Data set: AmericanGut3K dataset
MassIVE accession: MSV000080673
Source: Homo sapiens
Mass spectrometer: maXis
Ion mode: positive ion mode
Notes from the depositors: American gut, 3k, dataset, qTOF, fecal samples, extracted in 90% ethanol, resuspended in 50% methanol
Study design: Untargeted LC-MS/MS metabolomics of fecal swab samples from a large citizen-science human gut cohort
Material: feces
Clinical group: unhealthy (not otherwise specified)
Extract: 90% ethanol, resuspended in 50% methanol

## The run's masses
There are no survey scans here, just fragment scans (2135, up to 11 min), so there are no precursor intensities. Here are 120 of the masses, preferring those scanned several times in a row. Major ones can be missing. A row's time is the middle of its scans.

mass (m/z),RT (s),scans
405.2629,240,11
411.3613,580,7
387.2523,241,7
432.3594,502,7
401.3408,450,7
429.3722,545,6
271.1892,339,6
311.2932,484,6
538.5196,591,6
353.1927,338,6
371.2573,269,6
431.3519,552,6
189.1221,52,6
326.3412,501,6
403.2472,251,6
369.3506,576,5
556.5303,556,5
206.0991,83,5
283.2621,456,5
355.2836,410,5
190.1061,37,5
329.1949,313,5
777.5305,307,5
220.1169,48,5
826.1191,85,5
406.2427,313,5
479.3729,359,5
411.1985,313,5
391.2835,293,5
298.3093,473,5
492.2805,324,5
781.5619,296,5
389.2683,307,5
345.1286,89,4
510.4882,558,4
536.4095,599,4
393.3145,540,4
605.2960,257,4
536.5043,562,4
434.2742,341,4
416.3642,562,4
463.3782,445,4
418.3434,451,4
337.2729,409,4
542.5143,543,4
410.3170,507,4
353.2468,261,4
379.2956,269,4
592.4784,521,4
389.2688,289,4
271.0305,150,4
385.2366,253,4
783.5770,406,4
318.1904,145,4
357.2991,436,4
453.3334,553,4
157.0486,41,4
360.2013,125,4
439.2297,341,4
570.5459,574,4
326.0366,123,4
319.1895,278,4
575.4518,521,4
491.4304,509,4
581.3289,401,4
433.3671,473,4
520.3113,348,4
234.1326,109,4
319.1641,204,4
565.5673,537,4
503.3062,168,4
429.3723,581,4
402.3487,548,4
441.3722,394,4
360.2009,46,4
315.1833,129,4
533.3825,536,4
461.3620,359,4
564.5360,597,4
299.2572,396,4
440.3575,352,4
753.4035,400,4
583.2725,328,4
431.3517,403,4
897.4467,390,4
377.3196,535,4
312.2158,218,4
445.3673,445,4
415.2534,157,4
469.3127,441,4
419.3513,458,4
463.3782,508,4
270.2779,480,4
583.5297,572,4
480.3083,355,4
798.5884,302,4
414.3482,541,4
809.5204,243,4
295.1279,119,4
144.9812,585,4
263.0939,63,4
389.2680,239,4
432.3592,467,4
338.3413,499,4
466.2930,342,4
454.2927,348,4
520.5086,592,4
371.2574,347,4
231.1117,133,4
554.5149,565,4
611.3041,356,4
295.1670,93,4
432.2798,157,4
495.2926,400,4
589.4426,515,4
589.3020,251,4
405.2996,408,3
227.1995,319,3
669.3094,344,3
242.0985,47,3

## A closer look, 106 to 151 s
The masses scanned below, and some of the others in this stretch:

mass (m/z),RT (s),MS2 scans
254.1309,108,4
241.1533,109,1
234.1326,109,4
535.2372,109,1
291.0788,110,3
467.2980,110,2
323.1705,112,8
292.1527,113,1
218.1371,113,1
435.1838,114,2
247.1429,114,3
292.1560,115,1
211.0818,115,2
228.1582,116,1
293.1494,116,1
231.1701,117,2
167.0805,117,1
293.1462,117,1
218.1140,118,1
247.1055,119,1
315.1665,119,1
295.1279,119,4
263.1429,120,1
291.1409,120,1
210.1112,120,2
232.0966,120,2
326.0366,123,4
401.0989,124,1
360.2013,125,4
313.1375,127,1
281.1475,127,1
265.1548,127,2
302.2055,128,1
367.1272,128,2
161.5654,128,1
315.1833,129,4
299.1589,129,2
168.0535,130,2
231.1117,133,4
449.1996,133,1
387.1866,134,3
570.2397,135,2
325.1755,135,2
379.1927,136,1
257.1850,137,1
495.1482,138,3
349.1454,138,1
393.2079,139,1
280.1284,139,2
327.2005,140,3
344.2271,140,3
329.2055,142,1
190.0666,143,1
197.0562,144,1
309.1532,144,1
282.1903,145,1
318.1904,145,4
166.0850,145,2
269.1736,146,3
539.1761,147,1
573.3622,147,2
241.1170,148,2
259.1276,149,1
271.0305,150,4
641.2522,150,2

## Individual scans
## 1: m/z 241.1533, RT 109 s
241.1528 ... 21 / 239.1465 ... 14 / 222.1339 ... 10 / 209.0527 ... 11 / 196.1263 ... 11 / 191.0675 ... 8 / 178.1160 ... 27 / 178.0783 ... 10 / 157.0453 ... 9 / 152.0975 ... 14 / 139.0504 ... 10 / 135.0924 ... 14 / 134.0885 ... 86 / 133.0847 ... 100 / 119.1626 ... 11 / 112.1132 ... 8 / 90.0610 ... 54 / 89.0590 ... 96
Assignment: Fragments with one fitting formula: 89.0590 C4H9O2+. Commonly read as 89.0590 (polyethylene glycol unit), though other structures fit. No confident formula. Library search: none.

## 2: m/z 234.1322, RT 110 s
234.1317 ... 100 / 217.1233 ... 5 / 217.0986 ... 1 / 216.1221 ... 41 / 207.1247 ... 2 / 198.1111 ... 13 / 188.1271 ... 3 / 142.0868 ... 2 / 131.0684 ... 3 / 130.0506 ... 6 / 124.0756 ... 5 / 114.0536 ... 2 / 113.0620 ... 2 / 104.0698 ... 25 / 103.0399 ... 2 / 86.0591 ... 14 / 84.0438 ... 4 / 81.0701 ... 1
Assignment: Composition C10H20NO5+; not identified further. Confidence 0.92.
Peak formulas, by exact mass:
84.0438 = C4H6NO+ (loss of C6H14O4)
86.0591 = C4H8NO+ (loss of C6H12O4)
104.0698 = C4H10NO2+ (loss of C6H10O3)
114.0536 = C5H8NO2+ (loss of C5H12O3)
124.0756 = C7H10NO+
131.0684 = C6H11O3+ (loss of C4H9NO2)
142.0868 = C7H12NO2+ (loss of C3H8O3)
188.1271 = C9H18NO3+ (loss of CH2O2)
198.1111 = C10H16NO3+ (loss of 2 H2O)
216.1221 = C10H18NO4+ (loss of H2O)
234.1317 = C10H20NO5+ (precursor)

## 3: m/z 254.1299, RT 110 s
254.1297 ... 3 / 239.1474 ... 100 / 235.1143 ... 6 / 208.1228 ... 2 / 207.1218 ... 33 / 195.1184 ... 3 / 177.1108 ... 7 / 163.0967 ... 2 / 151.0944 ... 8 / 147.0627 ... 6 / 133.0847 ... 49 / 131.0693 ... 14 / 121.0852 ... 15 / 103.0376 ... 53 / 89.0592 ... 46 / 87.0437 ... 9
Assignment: No confident formula. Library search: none.

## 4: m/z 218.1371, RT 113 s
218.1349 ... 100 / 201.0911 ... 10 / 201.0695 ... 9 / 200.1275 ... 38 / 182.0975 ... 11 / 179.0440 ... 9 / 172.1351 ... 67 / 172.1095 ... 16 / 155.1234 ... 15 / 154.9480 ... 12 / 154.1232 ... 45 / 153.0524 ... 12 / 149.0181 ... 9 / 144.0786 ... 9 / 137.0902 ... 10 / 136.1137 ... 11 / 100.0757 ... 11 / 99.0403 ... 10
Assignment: No confident formula. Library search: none.

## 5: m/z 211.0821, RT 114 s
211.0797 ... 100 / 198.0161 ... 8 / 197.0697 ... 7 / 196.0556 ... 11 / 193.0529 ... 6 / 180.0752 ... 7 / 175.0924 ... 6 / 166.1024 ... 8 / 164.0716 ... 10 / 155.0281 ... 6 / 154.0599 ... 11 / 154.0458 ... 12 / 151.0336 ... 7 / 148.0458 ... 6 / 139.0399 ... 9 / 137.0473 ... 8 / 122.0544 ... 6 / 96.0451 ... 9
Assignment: Composition C8H11N4O3+; not identified further. A better scan would help confirm this.

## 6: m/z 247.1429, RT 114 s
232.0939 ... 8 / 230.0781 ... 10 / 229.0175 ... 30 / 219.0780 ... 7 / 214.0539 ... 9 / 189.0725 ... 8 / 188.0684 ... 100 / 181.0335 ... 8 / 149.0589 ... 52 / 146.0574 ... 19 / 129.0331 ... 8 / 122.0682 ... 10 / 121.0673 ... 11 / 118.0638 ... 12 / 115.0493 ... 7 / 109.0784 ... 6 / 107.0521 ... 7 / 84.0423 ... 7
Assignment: Tentative composition C14H19N2O2+. Confidence 0.84.
Peak formulas, by exact mass:
115.0493 = C4H7N2O2+ (loss of C10H12)
118.0638 = C8H8N+ (loss of C6H11NO2)
129.0331 = C9H5O+ (loss of C5H14N2O)
149.0589 = C9H9O2+ (loss of C5H10N2)
188.0684 = C11H10NO2+ (loss of C3H9N)

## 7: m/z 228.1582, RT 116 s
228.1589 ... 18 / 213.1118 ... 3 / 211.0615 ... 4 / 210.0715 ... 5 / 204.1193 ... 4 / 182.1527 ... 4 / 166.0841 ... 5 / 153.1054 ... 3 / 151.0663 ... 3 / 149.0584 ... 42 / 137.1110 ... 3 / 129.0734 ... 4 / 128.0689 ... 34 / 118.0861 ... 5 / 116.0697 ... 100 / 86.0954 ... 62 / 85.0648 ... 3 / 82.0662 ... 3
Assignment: C12H22NO3+; most likely C12H21NO3 as [M+H]+. No structure assigned. Confidence 0.83.
Peak formulas, by exact mass:
86.0954 = C5H12N+ (loss of C7H10O3)
116.0697 = C5H10NO2+ (loss of C7H12O)
118.0861 = C5H12NO2+ (loss of C7H10O)
128.0689 = C6H10NO2+ (loss of C6H12O)
166.0841 = C9H12NO2+
228.1589 = C12H22NO3+ (precursor)

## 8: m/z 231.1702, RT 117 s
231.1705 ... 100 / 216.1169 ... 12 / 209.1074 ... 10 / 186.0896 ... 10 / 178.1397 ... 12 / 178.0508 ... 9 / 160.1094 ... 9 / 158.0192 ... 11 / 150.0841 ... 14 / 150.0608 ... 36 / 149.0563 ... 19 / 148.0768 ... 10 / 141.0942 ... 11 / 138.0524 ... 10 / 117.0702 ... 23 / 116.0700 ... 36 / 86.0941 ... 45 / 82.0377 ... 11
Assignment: Composition C11H23N2O3+; not identified further. A better scan would help confirm this.

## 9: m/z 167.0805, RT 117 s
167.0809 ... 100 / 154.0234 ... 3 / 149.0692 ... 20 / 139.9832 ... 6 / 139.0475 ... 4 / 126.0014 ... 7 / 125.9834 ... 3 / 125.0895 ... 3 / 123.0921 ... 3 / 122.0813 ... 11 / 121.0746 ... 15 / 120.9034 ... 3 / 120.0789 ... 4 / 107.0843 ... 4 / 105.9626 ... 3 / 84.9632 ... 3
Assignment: Precursor loses H2O to 149.0692, CH2O2 to 121.0746. Fragments with one fitting formula: 123.0921 C7H11N2+. No confident formula. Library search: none.

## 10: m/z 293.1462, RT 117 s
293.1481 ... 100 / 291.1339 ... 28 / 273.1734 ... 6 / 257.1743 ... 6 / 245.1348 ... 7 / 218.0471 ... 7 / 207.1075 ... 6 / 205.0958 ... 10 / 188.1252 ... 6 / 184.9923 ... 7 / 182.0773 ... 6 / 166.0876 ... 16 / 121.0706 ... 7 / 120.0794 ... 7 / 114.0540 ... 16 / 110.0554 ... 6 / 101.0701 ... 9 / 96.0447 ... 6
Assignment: Fragments with one fitting formula: 101.0701 C4H9N2O+, 96.0447 C5H6NO+. No confident formula. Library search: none.

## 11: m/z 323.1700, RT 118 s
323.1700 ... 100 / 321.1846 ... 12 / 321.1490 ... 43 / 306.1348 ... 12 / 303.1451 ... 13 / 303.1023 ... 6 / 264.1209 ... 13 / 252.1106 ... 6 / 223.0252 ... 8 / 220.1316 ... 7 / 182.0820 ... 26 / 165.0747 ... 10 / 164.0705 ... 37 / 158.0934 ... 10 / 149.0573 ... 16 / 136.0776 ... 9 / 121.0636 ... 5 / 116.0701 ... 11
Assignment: Fragments with one fitting formula: 116.0701 C5H10NO2+. No confident formula. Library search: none.

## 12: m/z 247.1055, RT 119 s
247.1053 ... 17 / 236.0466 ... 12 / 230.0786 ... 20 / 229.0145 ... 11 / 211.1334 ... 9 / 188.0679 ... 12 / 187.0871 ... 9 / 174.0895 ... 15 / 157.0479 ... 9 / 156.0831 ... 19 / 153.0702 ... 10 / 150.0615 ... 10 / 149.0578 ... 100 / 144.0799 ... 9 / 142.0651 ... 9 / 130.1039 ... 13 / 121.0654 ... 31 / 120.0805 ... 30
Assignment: C13H15N2O3+; most likely C13H14N2O3 as [M+H]+. No structure assigned. A better scan would help confirm this. Confidence 0.71.
Peak formulas, by exact mass:
120.0805 = C8H10N+ (loss of C5H5NO3)
121.0654 = C8H9O+ (loss of C5H6N2O2)
142.0651 = C10H8N+ (loss of C3H7NO3)
144.0799 = C10H10N+ (loss of C3H5NO3)
149.0578 = C9H9O2+ (loss of C4H6N2O)
153.0702 = C12H9+ (loss of CH6N2O3)
174.0895 = C11H12NO+ (loss of C2H3NO2)
187.0871 = C11H11N2O+ (loss of C2H4O2)
230.0786 = C13H12NO3+ (loss of NH3)
247.1053 = C13H15N2O3+ (precursor)

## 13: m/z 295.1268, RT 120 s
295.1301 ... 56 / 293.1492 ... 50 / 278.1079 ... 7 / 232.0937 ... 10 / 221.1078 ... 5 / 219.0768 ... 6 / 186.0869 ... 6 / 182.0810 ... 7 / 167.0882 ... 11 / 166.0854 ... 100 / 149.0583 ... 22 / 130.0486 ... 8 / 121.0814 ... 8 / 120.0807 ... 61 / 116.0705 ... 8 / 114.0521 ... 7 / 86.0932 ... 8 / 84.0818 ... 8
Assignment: Tentatively Glutamylphenylalanine, NC(CCC(=O)NC(Cc1ccccc1)C(=O)O)C(=O)O (C14H18N2O5, [M+H]+). Confidence 0.56. Likely class: Carboxylic acids and derivatives.
Candidates for C14H18N2O5 [M+H]+, with the chance of each:
Glutamylphenylalanine, NC(CCC(=O)NC(Cc1ccccc1)C(=O)O)C(=O)O, p=56%
COC(=O)NCCC(=O)NC(Cc1ccccc1)C(=O)O, p=4%
CC(=O)NC(CO)C(=O)NC(Cc1ccccc1)C(=O)O, p=4%
something else, p=36%
Peak formulas, by exact mass:
116.0705 = C5H10NO2+ (loss of C9H9NO3)
120.0807 = C8H10N+ (loss of C6H9NO5)
130.0486 = C5H8NO3+ (loss of C9H11NO2)
149.0583 = C9H9O2+ (loss of C5H10N2O3)
166.0854 = C9H12NO2+ (loss of C5H7NO3)
182.0810 = C9H12NO3+ (loss of C5H7NO2)
219.0768 = C11H11N2O3+ (loss of C3H8O2)
232.0937 = C13H14NO3+ (loss of CH5NO2)
295.1301 = C14H19N2O5+ (precursor)

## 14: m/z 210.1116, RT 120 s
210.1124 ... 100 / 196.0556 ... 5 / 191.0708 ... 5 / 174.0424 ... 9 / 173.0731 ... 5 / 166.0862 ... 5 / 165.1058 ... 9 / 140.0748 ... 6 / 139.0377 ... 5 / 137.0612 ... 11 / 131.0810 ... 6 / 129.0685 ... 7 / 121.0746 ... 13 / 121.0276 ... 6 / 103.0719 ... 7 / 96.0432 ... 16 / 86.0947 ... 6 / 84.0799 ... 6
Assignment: C11H16NO3+; most likely C11H15NO3 as [M+H]+. No structure assigned.

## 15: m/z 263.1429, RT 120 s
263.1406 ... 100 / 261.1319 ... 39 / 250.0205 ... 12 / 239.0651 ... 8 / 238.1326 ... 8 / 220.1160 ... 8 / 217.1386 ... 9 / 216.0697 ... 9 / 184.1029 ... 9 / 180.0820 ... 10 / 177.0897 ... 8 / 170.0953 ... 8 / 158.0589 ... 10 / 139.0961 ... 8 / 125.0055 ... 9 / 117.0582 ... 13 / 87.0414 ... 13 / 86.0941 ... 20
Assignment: No confident formula. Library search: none.

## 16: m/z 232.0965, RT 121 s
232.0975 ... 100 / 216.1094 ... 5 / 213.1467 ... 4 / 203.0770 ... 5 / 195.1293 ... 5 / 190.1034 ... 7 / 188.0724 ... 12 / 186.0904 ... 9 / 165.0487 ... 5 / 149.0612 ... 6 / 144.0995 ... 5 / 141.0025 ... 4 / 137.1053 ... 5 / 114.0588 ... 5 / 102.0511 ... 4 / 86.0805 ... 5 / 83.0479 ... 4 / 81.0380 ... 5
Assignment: Tentative composition C13H14NO3+. Possibly formed in the source.

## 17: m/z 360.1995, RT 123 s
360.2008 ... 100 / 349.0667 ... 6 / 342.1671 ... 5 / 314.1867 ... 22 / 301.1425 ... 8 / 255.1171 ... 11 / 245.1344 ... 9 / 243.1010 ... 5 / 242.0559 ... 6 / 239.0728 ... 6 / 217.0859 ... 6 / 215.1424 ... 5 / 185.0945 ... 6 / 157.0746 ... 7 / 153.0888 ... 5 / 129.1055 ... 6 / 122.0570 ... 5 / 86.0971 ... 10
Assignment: Fragments with one fitting formula: 86.0971 C5H12N+. Commonly read as 86.0971 (leucine or isoleucine immonium), though other structures fit. No confident formula. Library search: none.

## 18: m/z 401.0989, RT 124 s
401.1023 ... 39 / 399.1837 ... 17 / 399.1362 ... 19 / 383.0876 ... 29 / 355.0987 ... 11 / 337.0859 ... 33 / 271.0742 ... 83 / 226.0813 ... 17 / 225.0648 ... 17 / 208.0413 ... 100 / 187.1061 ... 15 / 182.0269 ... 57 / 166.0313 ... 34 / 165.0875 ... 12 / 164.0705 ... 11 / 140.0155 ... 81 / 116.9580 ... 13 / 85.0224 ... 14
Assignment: Tentative composition C19H17N2O8+. A better scan would help confirm this.

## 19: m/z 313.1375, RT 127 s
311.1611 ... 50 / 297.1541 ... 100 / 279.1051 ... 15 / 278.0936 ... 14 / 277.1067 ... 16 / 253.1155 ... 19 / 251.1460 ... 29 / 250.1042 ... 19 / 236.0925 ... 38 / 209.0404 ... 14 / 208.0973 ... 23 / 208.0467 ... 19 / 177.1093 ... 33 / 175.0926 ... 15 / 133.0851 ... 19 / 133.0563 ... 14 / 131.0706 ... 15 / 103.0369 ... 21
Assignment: Tentative composition C14H21N2O6+. A better scan would help confirm this.

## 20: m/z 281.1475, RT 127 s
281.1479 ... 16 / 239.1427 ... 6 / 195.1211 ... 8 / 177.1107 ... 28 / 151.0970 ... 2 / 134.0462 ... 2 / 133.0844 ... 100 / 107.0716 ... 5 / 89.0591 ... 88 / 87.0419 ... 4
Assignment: Tentative composition C14H21N2O4+. Confidence 0.68.

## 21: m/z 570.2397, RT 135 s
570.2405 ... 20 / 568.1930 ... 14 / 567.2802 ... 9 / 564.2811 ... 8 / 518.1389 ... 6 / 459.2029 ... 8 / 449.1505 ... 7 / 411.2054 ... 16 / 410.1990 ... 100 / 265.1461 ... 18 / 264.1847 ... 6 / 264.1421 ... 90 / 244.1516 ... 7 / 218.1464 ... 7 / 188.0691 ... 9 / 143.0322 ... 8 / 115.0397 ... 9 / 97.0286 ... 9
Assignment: Formula candidates: C23H40NO15+, score 0.19. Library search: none.

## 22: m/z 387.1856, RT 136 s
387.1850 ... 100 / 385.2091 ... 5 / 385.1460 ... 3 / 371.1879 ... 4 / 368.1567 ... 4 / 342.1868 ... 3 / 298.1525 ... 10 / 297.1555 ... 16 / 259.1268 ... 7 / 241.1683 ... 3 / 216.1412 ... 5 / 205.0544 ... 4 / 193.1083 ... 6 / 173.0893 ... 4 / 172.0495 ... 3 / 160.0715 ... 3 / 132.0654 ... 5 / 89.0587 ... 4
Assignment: Tentative composition C16H27N4O7+. A better scan would help confirm this. Confidence 0.74.
Peak formulas, by exact mass:
89.0587 = C4H9O2+
132.0654 = C5H10NO3+
160.0715 = C5H10N3O3+
172.0495 = C9H6N3O+
193.1083 = C9H13N4O+ (loss of C7H14O6)
205.0544 = C5H9N4O5+ (loss of C11H18O2)
259.1268 = C11H19N2O5+ (loss of C5H8N2O2)
387.1850 = C16H27N4O7+ (precursor)

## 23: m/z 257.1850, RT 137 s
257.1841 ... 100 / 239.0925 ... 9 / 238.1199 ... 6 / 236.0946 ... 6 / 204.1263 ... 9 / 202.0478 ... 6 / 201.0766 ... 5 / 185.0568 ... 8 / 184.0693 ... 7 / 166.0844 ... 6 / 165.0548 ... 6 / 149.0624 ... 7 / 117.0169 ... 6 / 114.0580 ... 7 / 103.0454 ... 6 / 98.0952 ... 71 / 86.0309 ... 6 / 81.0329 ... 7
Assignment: Tentative composition C13H25N2O3+. Confidence 0.66.
Peak formulas, by exact mass:
81.0329 = C5H5O+ (loss of C8H20N2O2)
98.0952 = C6H12N+ (loss of C7H13NO3)
257.1841 = C13H25N2O3+ (precursor)

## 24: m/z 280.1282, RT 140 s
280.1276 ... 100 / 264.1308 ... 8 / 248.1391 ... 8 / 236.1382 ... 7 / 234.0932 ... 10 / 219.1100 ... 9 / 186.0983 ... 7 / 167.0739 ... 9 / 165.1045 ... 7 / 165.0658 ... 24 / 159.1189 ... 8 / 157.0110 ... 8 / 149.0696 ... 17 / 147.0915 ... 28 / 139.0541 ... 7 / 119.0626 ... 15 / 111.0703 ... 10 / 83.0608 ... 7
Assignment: Composition C13H18N3O4+; not identified further. A better scan would help confirm this.

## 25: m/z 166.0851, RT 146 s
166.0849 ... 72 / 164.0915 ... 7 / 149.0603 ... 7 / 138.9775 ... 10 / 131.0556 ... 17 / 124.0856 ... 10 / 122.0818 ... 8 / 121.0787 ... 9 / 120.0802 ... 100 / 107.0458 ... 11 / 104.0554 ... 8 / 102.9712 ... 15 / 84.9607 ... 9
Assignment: C9H12NO2+; most likely C9H11NO2 as [M+H]+. No structure assigned. Confidence 0.93.
Candidates, with the chance of each:
Cinnamic acid, O=C(O)C=Cc1ccccc1 as [M+NH4]+, p=9%
Phenylalanine, NC(Cc1ccccc1)C(=O)O as [M+H]+, p=7%
something else, p=84%
Peak formulas, by exact mass:
120.0802 = C8H10N+ (loss of CH2O2)
166.0849 = C9H12NO2+ (precursor)

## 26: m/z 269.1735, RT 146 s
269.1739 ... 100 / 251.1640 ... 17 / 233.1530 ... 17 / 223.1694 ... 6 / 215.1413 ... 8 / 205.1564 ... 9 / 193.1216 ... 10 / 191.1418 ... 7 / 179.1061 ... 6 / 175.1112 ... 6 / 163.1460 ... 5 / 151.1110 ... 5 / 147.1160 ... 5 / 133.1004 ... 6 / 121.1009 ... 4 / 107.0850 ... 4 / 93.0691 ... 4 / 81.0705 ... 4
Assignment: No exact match. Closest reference: 14-Hydroxy-Parthenolide, C=C1C(=O)OC2C1CCC(CO)=CCCC1(C)OC21 ([M+H]+ 265.1434), shifted by +4.0313 (+H4). That gives C15H24O4 ([M+H]+). The formula is firmer than the structure.
Peak formulas, by exact mass:
81.0705 = C6H9+ (loss of C9H16O4)
93.0691 = C7H9+ (loss of C8H16O4)
107.0850 = C8H11+ (loss of C7H14O4)
121.1009 = C9H13+ (loss of C6H12O4)
133.1004 = C10H13+ (loss of C5H12O4)
147.1160 = C11H15+ (loss of C4H10O4)
151.1110 = C10H15O+ (loss of C5H10O3)
163.1460 = C12H19+ (loss of C3H6O4)
175.1112 = C12H15O+
191.1418 = C13H19O+ (loss of C2H6O3)
193.1216 = C12H17O2+ (loss of C3H8O2)
205.1564 = C14H21O+ (loss of CH2O2 + H2O)
215.1413 = C15H19O+ (loss of 3 H2O)
223.1694 = C14H23O2+ (loss of CH2O2)
233.1530 = C15H21O2+ (loss of 2 H2O)
251.1640 = C15H23O3+ (loss of H2O)
269.1739 = C15H25O4+ (precursor)

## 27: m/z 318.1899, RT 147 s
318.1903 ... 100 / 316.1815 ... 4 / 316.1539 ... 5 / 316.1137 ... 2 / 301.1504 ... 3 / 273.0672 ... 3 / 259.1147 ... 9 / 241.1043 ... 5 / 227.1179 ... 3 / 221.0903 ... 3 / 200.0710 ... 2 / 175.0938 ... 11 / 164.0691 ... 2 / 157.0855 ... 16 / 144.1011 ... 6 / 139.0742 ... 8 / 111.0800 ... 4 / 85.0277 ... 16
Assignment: [M+H]+ of CAR 8:1;O2, C15H27NO6 (rule-based lipid annotation).
Peak formulas, by exact mass:
85.0277 = C4H5O2+
111.0800 = C7H11O+
139.0742 = C8H11O2+ (loss of C7H17NO4)
144.1011 = C7H14NO2+ (loss of C8H14O4)
157.0855 = C8H13O3+ (loss of C7H15NO3)
164.0691 = C9H10NO2+
241.1043 = C12H17O5+
259.1147 = C12H19O6+ (loss of C3H9N)
318.1903 = C15H28NO6+ (precursor)

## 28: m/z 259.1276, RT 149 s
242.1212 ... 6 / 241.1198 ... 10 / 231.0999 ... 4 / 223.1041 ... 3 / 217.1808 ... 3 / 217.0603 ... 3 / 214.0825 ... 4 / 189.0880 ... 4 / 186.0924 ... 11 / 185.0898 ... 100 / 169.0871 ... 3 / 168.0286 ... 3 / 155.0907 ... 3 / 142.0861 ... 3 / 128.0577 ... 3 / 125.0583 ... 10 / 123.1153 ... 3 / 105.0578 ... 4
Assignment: Formula candidates: C11H19N2O5+, score 0.63. The first would be C11H18N2O5 as [M+H]+. Assuming C11H19N2O5+: fragment formulas: 185.0898 C8H13N2O3+, 125.0583 C7H9O2+. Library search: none.

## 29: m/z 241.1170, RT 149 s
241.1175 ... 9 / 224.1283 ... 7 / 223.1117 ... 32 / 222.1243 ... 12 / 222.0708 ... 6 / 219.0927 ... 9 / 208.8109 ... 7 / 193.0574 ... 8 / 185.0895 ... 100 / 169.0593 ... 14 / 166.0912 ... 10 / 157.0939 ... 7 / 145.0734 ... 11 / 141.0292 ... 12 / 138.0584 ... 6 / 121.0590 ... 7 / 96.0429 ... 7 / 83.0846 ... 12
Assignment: Fragments with one fitting formula: 83.0846 C6H11+. No confident formula. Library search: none.

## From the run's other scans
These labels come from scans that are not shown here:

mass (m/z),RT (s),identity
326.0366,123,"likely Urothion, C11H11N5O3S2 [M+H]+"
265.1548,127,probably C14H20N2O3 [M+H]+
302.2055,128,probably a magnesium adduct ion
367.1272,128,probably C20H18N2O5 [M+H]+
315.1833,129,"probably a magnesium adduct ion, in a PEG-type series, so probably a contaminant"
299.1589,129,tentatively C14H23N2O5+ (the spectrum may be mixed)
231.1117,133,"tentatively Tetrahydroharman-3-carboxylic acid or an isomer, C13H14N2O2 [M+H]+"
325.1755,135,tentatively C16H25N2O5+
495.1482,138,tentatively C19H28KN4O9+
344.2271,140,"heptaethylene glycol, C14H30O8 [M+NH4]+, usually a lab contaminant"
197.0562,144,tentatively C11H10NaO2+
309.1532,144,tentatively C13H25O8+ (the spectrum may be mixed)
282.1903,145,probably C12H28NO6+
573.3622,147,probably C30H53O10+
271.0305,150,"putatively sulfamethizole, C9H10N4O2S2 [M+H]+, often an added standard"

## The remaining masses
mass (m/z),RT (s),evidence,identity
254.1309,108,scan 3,unlabelled
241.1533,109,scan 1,unlabelled
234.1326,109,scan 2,C10H20NO5+
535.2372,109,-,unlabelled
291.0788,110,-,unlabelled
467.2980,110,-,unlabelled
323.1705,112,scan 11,unlabelled
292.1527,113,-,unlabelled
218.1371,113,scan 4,unlabelled
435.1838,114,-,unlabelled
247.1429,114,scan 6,tentatively C14H19N2O2+
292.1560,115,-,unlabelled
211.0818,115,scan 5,probably C8H11N4O3+
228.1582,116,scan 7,probably C12H21NO3 [M+H]+
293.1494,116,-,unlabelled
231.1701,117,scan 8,probably C11H23N2O3+
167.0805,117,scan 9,unlabelled
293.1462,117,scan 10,unlabelled
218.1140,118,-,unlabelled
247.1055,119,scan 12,probably C13H14N2O3 [M+H]+
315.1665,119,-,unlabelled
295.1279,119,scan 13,"tentatively Glutamylphenylalanine, C14H18N2O5 [M+H]+"
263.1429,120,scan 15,unlabelled
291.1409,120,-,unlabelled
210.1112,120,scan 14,probably C11H15NO3 [M+H]+
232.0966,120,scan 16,tentatively C13H14NO3+
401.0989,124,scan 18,tentatively C19H17N2O8+
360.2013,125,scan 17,unlabelled
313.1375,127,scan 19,tentatively C14H21N2O6+
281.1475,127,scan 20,tentatively C14H21N2O4+
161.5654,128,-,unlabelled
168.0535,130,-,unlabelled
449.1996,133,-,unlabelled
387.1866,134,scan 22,tentatively C16H27N4O7+
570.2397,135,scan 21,unlabelled
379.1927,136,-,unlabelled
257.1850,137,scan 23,tentatively C13H25N2O3+
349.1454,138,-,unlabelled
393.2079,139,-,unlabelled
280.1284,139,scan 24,probably C13H18N3O4+
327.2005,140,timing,"probably [M+H]+ of the molecule that gives 344.2271 (heptaethylene glycol), usually a lab contaminant"
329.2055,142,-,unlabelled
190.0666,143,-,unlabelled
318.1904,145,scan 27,"CAR 8:1;O2, C15H27NO6 [M+H]+"
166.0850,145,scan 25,probably C9H11NO2 [M+H]+
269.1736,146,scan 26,probably C15H24O4 [M+H]+
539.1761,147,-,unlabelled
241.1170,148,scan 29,unlabelled
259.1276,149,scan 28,unlabelled
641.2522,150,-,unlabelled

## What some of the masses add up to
- At 140 s, 2 masses probably come from one molecule, heptaethylene glycol (C14H30O8), usually a lab contaminant: 344.2271 [M+NH4]+ and 327.2005 [M+H]+.